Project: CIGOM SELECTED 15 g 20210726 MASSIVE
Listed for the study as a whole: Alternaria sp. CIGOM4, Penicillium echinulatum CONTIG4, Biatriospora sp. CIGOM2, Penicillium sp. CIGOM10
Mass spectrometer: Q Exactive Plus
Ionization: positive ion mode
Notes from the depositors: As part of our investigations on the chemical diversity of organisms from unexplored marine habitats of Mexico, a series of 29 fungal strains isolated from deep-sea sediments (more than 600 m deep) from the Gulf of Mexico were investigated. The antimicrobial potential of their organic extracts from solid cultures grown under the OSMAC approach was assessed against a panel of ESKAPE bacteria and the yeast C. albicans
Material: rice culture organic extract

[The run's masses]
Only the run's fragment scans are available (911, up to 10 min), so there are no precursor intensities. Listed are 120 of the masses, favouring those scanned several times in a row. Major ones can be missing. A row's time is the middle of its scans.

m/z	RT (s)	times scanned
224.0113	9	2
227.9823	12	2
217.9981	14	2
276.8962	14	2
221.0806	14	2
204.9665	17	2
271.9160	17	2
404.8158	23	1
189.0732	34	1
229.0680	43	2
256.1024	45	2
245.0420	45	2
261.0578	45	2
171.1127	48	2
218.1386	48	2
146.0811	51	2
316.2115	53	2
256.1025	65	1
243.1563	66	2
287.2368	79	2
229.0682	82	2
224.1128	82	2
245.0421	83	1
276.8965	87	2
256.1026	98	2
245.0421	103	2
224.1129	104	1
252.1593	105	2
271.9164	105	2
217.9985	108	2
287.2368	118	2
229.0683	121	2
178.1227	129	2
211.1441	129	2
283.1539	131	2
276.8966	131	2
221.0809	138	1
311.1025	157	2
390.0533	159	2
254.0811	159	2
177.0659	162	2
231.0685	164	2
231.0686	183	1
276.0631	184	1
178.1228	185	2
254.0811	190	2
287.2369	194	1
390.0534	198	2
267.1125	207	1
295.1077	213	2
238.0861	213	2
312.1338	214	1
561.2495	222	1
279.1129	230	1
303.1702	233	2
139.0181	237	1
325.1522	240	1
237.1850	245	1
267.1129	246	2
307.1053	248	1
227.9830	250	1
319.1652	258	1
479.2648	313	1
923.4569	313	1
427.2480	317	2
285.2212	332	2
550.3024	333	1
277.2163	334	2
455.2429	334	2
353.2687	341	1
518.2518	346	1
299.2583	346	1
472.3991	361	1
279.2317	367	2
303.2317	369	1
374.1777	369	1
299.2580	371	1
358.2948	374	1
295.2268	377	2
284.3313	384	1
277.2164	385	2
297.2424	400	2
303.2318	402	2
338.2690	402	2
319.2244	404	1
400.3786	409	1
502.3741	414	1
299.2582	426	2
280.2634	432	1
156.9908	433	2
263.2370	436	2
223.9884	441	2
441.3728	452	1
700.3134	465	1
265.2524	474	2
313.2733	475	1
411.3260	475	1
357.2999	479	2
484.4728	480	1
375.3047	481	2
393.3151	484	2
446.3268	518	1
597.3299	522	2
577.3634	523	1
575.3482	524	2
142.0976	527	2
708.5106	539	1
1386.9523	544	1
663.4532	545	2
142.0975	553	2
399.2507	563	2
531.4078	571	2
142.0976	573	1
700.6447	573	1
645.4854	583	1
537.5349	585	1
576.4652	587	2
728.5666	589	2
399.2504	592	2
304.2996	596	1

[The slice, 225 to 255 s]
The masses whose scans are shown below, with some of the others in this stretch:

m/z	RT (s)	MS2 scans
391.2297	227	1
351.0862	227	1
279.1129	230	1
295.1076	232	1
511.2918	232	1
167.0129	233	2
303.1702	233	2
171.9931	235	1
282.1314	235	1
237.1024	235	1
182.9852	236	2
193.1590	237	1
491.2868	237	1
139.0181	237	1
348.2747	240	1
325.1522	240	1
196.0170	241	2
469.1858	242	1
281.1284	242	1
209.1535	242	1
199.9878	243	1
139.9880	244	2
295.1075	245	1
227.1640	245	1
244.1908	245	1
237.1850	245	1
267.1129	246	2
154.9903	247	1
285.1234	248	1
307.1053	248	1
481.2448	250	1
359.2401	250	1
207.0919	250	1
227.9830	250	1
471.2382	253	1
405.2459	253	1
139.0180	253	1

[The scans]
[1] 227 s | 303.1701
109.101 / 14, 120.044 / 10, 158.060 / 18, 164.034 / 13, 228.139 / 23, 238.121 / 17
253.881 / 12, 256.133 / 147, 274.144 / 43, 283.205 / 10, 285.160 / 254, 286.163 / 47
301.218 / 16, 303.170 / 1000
Ion C17H23N2O3+, likely [M+H]+ of C17H22N2O3; structure open. Estimated probability 0.74.
Peak assignments:
303.170 precursor
285.160 C17H21N2O2+
274.144 C16H20NO3+
256.133 C16H18NO2+
228.139 C15H18NO+
164.034 C8H6NO3+
158.060 C10H8NO+
109.101 C8H13+

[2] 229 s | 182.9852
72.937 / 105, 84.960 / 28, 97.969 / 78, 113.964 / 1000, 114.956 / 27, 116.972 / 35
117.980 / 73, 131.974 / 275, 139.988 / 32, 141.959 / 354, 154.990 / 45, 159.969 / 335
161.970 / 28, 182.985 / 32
Reads as inorganic or metal-containing ion. Estimated probability 0.80.

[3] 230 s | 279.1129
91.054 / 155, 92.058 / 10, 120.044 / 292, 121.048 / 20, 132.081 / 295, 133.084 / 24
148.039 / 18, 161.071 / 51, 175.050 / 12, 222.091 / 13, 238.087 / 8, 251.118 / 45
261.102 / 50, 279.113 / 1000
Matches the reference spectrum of 3-benzylidene-4-methyl-1H-1,4-benzodiazepine-2,5-dione. Formula C17H14N2O2, ion [M+H]+, structure CN1C(=O)c2ccccc2NC(=O)C1=Cc1ccccc1.
Peak assignments:
279.113 precursor
261.102 C17H13N2O+
251.118 C16H15N2O+
238.087 C15H12NO2+
222.091 C15H12NO+
175.050 C9H7N2O2+
161.071 C9H9N2O+
148.039 C8H6NO2+
132.081 C9H10N+
120.044 C7H6NO+
91.054 C7H7+ benzyl/tropylium

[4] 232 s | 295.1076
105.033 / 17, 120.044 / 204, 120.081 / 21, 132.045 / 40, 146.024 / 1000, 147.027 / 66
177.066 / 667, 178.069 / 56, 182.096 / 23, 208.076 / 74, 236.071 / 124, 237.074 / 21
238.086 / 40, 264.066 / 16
C17H14N2O3, seen as [M+H]+. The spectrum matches cyclopenin, CN1C(=O)c2ccccc2NC(=O)C12OC2c1ccccc1 (MSI level 2).
Peak assignments:
264.066 C16H10NO3+
236.071 C15H10NO2+
208.076 C14H10NO+
182.096 C13H12N+
177.066 C9H9N2O2+
132.045 C8H6NO+
120.081 C8H10N+ phenylalanine immonium
120.044 C7H6NO+

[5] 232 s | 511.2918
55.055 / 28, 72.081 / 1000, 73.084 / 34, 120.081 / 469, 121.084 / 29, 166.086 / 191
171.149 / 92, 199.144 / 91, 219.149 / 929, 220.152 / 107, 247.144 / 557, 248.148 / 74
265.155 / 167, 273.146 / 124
Ion formula C28H39N4O5+; adduct and structure open. Estimated probability 1.00.
Peak assignments:
265.155 C14H21N2O3+
247.144 C14H19N2O2+
219.149 C13H19N2O+
199.144 C10H19N2O2+
171.149 C9H19N2O+
166.086 C9H12NO2+
120.081 C8H10N+
72.081 C4H10N+

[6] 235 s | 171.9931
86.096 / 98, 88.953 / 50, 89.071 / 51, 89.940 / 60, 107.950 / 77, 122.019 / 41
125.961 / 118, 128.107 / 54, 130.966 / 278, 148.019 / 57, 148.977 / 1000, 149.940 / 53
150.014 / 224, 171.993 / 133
Reads as inorganic or metal-containing ion. Estimated probability 0.80.

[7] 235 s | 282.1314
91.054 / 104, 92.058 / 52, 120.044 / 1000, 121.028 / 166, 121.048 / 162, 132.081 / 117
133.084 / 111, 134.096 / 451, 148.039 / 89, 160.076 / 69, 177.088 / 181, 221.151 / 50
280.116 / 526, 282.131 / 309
Fragments with one fitting formula: 132.081 C9H10N+, 91.054 C7H7+.

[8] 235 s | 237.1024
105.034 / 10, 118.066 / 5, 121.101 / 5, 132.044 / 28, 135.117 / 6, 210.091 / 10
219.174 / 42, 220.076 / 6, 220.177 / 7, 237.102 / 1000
Losses from the precursor: NH3 to 220.076, HCN to 210.091. Fragments with one fitting formula: 135.117 C10H15+, 121.101 C9H13+.

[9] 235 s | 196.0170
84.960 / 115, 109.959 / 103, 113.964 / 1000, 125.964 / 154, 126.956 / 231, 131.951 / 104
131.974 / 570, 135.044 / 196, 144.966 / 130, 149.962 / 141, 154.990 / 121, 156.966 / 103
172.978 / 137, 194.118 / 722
Reads as inorganic or metal-containing ion. Estimated probability 0.80.

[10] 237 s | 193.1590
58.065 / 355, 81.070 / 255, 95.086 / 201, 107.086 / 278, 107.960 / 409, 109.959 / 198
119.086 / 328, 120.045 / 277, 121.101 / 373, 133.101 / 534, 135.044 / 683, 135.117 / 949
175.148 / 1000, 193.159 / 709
Ion C13H21O+, likely [M+H]+ of C13H20O; structure open. Estimated probability 0.75.
Peak assignments:
193.159 precursor
175.148 C13H19+
135.117 C10H15+
133.101 C10H13+
121.101 C9H13+
119.086 C9H11+
107.086 C8H11+
95.086 C7H11+
81.070 C6H9+

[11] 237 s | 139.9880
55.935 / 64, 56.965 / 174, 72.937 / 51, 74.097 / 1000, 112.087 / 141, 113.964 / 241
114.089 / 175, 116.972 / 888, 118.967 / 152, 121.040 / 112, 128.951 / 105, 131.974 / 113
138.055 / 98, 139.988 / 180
Reads as inorganic or metal-containing ion. Estimated probability 0.80.

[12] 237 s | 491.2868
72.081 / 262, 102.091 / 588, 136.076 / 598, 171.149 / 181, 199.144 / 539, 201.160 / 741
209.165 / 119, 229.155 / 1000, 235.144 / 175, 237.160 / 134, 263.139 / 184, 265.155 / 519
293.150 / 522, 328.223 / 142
Tentative composition C25H39N4O6+. Estimated probability 0.67.
Peak assignments:
328.223 C16H30N3O4+
293.150 C15H21N2O4+
265.155 C14H21N2O3+
263.139 C14H19N2O3+
237.160 C13H21N2O2+
235.144 C13H19N2O2+
229.155 C11H21N2O3+
209.165 C12H21N2O+
201.160 C10H21N2O2+
199.144 C10H19N2O2+
171.149 C9H19N2O+
136.076 C8H10NO+
102.091 C5H12NO+
72.081 C4H10N+

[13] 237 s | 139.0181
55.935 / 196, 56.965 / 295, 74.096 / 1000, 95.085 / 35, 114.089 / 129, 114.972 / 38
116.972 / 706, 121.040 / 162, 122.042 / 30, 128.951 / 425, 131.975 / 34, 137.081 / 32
Reads as inorganic or metal-containing ion. Estimated probability 0.80.

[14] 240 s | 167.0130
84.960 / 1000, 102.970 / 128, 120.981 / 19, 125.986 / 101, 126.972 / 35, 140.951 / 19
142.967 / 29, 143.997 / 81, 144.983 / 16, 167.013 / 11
Reads as inorganic or metal-containing ion. Estimated probability 0.80.

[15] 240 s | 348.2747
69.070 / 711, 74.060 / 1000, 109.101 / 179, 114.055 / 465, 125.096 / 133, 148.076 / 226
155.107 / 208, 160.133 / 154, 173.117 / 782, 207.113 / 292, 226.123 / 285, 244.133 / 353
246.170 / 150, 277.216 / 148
Tentative composition C18H38NO5+. Estimated probability 0.84.
Peak assignments:
277.216 C18H29O2+
246.170 C12H24NO4+
173.117 C9H17O3+
160.133 C8H18NO2+
155.107 C9H15O2+
125.096 C8H13O+
109.101 C8H13+
69.070 C5H9+

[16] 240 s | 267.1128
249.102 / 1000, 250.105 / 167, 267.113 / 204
Ion C16H15N2O2+, likely [M+H]+ of C16H14N2O2; structure open. Estimated probability 0.85.
Peak assignments:
267.113 precursor
249.102 C16H13N2O+

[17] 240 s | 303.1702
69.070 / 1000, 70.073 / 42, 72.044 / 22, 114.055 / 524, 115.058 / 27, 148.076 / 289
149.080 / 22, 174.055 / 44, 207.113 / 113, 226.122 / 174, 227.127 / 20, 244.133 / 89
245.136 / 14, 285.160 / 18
[M+H]+ of C17H22N2O3; a weak lead is Brocaeloid B, C=CC(C)(C)C(=O)Nc1ccccc1C(=O)CCNC(C)=O or something close to it. Estimated probability 0.50. Class: Organooxygen compounds.
Peak assignments:
244.133 C15H18NO2+
226.122 C15H16NO+
207.113 C11H15N2O2+
174.055 C10H8NO2+
148.076 C9H10NO+
114.055 C5H8NO2+
69.070 C5H9+
Structure candidates for C17H22N2O3 [M+H]+, most likely first:
Brocaeloid B, C=CC(C)(C)C(=O)Nc1ccccc1C(=O)CCNC(C)=O: 0.40
CC(=O)NCCC(=O)c1ccccc1NC(=O)C1CCCC1 (in silico): 0.03
not listed: 0.57

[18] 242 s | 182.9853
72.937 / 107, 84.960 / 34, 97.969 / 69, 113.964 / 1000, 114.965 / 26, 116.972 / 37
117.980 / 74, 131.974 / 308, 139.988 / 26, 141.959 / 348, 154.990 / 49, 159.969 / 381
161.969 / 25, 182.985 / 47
Reads as inorganic or metal-containing ion. Estimated probability 0.80.

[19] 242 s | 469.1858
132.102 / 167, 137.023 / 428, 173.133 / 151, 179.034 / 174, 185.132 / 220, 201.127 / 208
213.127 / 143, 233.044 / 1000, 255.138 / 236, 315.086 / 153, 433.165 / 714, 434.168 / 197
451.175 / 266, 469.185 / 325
Losses from the precursor: H2O to 451.175, 2 H2O to 433.165. Fragments with one fitting formula: 173.133 C13H17+, 132.102 C6H14NO2+.

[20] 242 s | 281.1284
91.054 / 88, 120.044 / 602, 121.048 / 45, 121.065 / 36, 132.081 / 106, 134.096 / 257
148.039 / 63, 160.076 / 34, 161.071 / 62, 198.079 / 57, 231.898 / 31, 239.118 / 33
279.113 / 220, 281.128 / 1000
[M+H]+ of C17H16N2O2. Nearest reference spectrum cyclopeptine, CN1C(=O)c2ccccc2NC(=O)C1Cc1ccccc1; the fit is partial, so an isomer is as likely.
Peak assignments:
281.128 precursor
161.071 C9H9N2O+
160.076 C10H10NO+
148.039 C8H6NO2+
134.096 C9H12N+
120.044 C7H6NO+
91.054 C7H7+

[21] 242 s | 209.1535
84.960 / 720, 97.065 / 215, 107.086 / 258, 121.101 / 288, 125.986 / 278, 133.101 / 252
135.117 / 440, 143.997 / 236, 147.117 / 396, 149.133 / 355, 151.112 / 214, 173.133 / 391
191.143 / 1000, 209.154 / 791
Ion formula C13H21O2+; adduct and structure open. This ion alone may not settle the call. Estimated probability 0.98.
Peak assignments:
209.154 precursor
191.143 C13H19O+
173.133 C13H17+
151.112 C10H15O+
149.133 C11H17+
147.117 C11H15+
135.117 C10H15+
133.101 C10H13+
121.101 C9H13+
107.086 C8H11+
97.065 C6H9O+

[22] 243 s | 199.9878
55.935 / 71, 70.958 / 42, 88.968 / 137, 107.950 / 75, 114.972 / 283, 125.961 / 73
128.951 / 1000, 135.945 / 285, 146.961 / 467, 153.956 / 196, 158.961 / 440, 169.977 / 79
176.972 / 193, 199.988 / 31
Reads as inorganic or metal-containing ion. Estimated probability 0.80.

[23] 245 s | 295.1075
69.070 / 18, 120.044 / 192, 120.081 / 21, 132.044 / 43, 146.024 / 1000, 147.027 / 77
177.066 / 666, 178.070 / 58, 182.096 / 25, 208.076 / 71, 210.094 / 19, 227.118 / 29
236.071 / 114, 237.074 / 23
cyclopenin, C17H14N2O3, [M+H]+, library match (level 2). SMILES CN1C(=O)c2ccccc2NC(=O)C12OC2c1ccccc1.
Peak assignments:
236.071 C15H10NO2+
208.076 C14H10NO+
182.096 C13H12N+
177.066 C9H9N2O2+
132.044 C8H6NO+
120.081 C8H10N+ phenylalanine immonium
120.044 C7H6NO+

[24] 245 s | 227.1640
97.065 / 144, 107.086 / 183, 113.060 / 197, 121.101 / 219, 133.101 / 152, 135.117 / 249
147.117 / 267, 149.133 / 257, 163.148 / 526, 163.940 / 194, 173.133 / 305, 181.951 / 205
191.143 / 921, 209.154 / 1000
Ion formula C13H23O3+; adduct and structure open. Estimated probability 1.00.
Peak assignments:
209.154 C13H21O2+
191.143 C13H19O+
173.133 C13H17+
163.148 C12H19+
149.133 C11H17+
147.117 C11H15+
135.117 C10H15+
133.101 C10H13+
121.101 C9H13+
113.060 C6H9O2+
107.086 C8H11+
97.065 C6H9O+

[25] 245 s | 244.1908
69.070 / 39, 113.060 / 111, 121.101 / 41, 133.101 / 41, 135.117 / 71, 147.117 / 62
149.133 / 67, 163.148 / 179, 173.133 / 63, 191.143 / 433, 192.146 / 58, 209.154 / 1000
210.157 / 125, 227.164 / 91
Ion formula C13H26NO3+; adduct and structure open. Estimated probability 1.00.
Peak assignments:
227.164 C13H23O3+
209.154 C13H21O2+
191.143 C13H19O+
173.133 C13H17+
163.148 C12H19+
149.133 C11H17+
147.117 C11H15+
135.117 C10H15+
133.101 C10H13+
121.101 C9H13+
113.060 C6H9O2+

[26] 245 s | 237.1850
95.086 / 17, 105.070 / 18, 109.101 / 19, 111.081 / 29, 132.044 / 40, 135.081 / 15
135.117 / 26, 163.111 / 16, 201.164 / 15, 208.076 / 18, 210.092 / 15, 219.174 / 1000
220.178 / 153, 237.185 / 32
Ion C15H25O2+, likely [M+H]+ of C15H24O2; structure open. Estimated probability 0.97. Class: Prenol lipids.
Peak assignments:
237.185 precursor
219.174 C15H23O+
Structure candidates for C15H24O2 [M+H]+, most likely first:
CC1=CC2C(CC1=O)C(C)CC(O)C2C(C)C: 0.24
Carissone, CC1=C2CC(C(C)(C)O)CCC2(C)CCC1=O: 0.21
11-hydroxyeremophil-1(10)-en-2-one, CC1CC(=O)C=C2CCC(C(C)(C)O)CC21C: 0.04
CC1CC(=O)C2=C1CC(C(C)(C)O)CCC2C: 0.03
not listed: 0.48

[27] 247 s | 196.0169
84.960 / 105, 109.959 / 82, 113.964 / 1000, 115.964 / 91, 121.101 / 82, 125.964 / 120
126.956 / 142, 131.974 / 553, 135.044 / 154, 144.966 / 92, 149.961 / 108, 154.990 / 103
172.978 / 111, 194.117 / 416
Reads as inorganic or metal-containing ion. Estimated probability 0.80.

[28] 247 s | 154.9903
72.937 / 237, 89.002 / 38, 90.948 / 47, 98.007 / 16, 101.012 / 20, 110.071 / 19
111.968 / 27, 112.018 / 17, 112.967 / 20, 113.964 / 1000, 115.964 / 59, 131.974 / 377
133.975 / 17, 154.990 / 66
Reads as inorganic or metal-containing ion. Estimated probability 0.80.

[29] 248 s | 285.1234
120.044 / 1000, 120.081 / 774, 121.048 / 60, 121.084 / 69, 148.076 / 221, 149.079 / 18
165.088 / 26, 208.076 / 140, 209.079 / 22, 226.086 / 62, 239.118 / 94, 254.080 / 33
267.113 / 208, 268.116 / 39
Ion C16H17N2O3+, likely [M+H]+ of C16H16N2O3; structure open. Estimated probability 0.98.
Peak assignments:
267.113 C16H15N2O2+
239.118 C15H15N2O+
226.086 C14H12NO2+
208.076 C14H10NO+
148.076 C9H10NO+
120.081 C8H10N+
120.044 C7H6NO+
Structure candidates for C16H16N2O3 [M+H]+, most likely first:
CNC(=O)C(OC(=O)c1ccccc1N)c1ccccc1 (in silico): 0.11
not listed: 0.89

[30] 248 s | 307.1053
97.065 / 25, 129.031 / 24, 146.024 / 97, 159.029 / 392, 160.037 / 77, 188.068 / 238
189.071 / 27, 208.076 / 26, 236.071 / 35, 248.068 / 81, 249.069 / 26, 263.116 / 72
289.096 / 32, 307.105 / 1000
Elutes with scan 29, and together they fit one molecule, C16H16N2O3, as [M+H]+ there and [M+Na]+ here. The ion is then C16H16N2NaO3+.
Peak assignments:
307.105 precursor
289.096 C16H14N2NaO2+
263.116 C15H16N2NaO+
248.068 C14H11NNaO2+
236.071 C15H10NO2+
208.076 C14H10NO+
188.068 C9H11NNaO2+
160.037 C7H7NNaO2+
159.029 C7H6NNaO2+•
129.031 C7H6NaO+
97.065 C6H9O+

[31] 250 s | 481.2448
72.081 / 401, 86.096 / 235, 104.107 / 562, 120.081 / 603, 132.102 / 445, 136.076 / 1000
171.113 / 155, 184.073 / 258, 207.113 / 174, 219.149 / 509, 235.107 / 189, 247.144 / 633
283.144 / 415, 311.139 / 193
Fragments with one fitting formula: 171.113 C8H15N2O2+, 136.076 C8H10NO+, 132.102 C6H14NO2+, 120.081 C8H10N+, 104.107 C5H14NO+, 86.096 C5H12N+, 72.081 C4H10N+. Often a marker: 136.076 (tyrosine immonium), 120.081 (phenylalanine immonium), 104.107 (choline); isomers are possible. Candidate ion formulas, none certain: C26H33N4O5+ 0.34.

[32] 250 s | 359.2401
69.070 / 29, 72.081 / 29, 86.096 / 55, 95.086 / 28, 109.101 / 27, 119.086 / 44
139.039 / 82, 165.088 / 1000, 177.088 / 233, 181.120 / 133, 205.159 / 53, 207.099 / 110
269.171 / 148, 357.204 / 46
Fragments with one fitting formula: 139.039 C7H7O3+, 86.096 C5H12N+. Candidate ion formulas, none certain: C17H36NaO6+ 0.10.

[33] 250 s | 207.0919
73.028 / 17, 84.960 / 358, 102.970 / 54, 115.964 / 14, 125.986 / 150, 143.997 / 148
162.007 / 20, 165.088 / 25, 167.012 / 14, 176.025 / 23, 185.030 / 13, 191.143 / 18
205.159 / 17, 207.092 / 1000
Likely calcium adduct ion: CaC8H15N4+. Estimated probability 0.71.

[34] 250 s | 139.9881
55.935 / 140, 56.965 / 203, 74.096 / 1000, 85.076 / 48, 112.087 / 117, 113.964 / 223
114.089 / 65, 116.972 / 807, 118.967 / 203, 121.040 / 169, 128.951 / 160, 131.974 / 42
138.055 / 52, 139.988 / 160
Unassigned.

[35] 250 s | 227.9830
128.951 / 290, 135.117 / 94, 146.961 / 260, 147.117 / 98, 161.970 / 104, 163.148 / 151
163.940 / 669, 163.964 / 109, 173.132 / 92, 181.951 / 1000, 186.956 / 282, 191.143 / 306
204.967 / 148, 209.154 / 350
Unassigned.

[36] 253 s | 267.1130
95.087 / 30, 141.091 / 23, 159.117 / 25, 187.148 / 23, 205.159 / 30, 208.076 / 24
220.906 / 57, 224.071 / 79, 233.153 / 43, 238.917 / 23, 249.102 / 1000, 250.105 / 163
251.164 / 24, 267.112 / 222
Ion formula C16H15N2O2+; adduct and structure open. Estimated probability 0.97.
Peak assignments:
267.112 precursor
249.102 C16H13N2O+
224.071 C14H10NO2+

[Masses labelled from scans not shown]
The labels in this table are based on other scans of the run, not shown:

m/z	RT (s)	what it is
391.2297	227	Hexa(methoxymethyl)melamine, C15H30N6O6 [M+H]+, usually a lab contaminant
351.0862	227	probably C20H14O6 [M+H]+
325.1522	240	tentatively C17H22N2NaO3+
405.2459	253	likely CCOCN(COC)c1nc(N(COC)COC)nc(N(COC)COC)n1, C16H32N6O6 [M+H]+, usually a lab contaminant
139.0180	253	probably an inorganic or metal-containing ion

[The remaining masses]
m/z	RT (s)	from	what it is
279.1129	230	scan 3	putatively 3-benzylidene-4-methyl-1H-1,4-benzodiazepine-2,5-dione, C17H14N2O2 [M+H]+
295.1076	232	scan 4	putatively cyclopenin, C17H14N2O3 [M+H]+
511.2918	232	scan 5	C28H39N4O5+
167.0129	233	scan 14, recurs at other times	probably an inorganic or metal-containing ion (perhaps background, or a peak's tail)
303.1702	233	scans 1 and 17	tentatively Brocaeloid B or an isomer, C17H22N2O3 [M+H]+
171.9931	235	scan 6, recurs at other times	probably an inorganic or metal-containing ion (perhaps background, or a peak's tail)
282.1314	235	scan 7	no label
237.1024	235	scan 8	no label
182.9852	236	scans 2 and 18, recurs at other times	probably an inorganic or metal-containing ion (perhaps background, or a peak's tail)
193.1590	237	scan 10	probably C13H20O [M+H]+
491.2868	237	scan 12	tentatively C25H39N4O6+
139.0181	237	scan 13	probably an inorganic or metal-containing ion
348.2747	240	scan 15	tentatively C18H38NO5+
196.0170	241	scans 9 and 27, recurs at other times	probably an inorganic or metal-containing ion (perhaps background, or a peak's tail)
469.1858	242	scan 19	no label
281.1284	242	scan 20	tentatively cyclopeptine or an isomer, C17H16N2O2 [M+H]+
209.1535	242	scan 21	probably C13H21O2+
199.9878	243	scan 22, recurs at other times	probably an inorganic or metal-containing ion (perhaps background, or a peak's tail)
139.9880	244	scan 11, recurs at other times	probably an inorganic or metal-containing ion (perhaps background, or a peak's tail)
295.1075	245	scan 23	putatively cyclopenin, C17H14N2O3 [M+H]+
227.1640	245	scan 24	C13H23O3+
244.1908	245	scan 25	C13H26NO3+
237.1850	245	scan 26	probably C15H24O2 [M+H]+
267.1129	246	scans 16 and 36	probably C16H14N2O2 [M+H]+
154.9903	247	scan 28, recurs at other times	probably an inorganic or metal-containing ion (perhaps background, or a peak's tail)
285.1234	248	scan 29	probably C16H16N2O3 [M+H]+
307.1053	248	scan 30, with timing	probably [M+Na]+ of the molecule that gives 285.1234 (C16H16N2O3)
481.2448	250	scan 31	no label
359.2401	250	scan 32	no label
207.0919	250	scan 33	probably a calcium adduct ion
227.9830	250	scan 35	no label
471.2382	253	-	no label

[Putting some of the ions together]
- At 248 s, 2 masses probably come from one molecule, C16H16N2O3: 285.1234 [M+H]+ and 307.1053 [M+Na]+.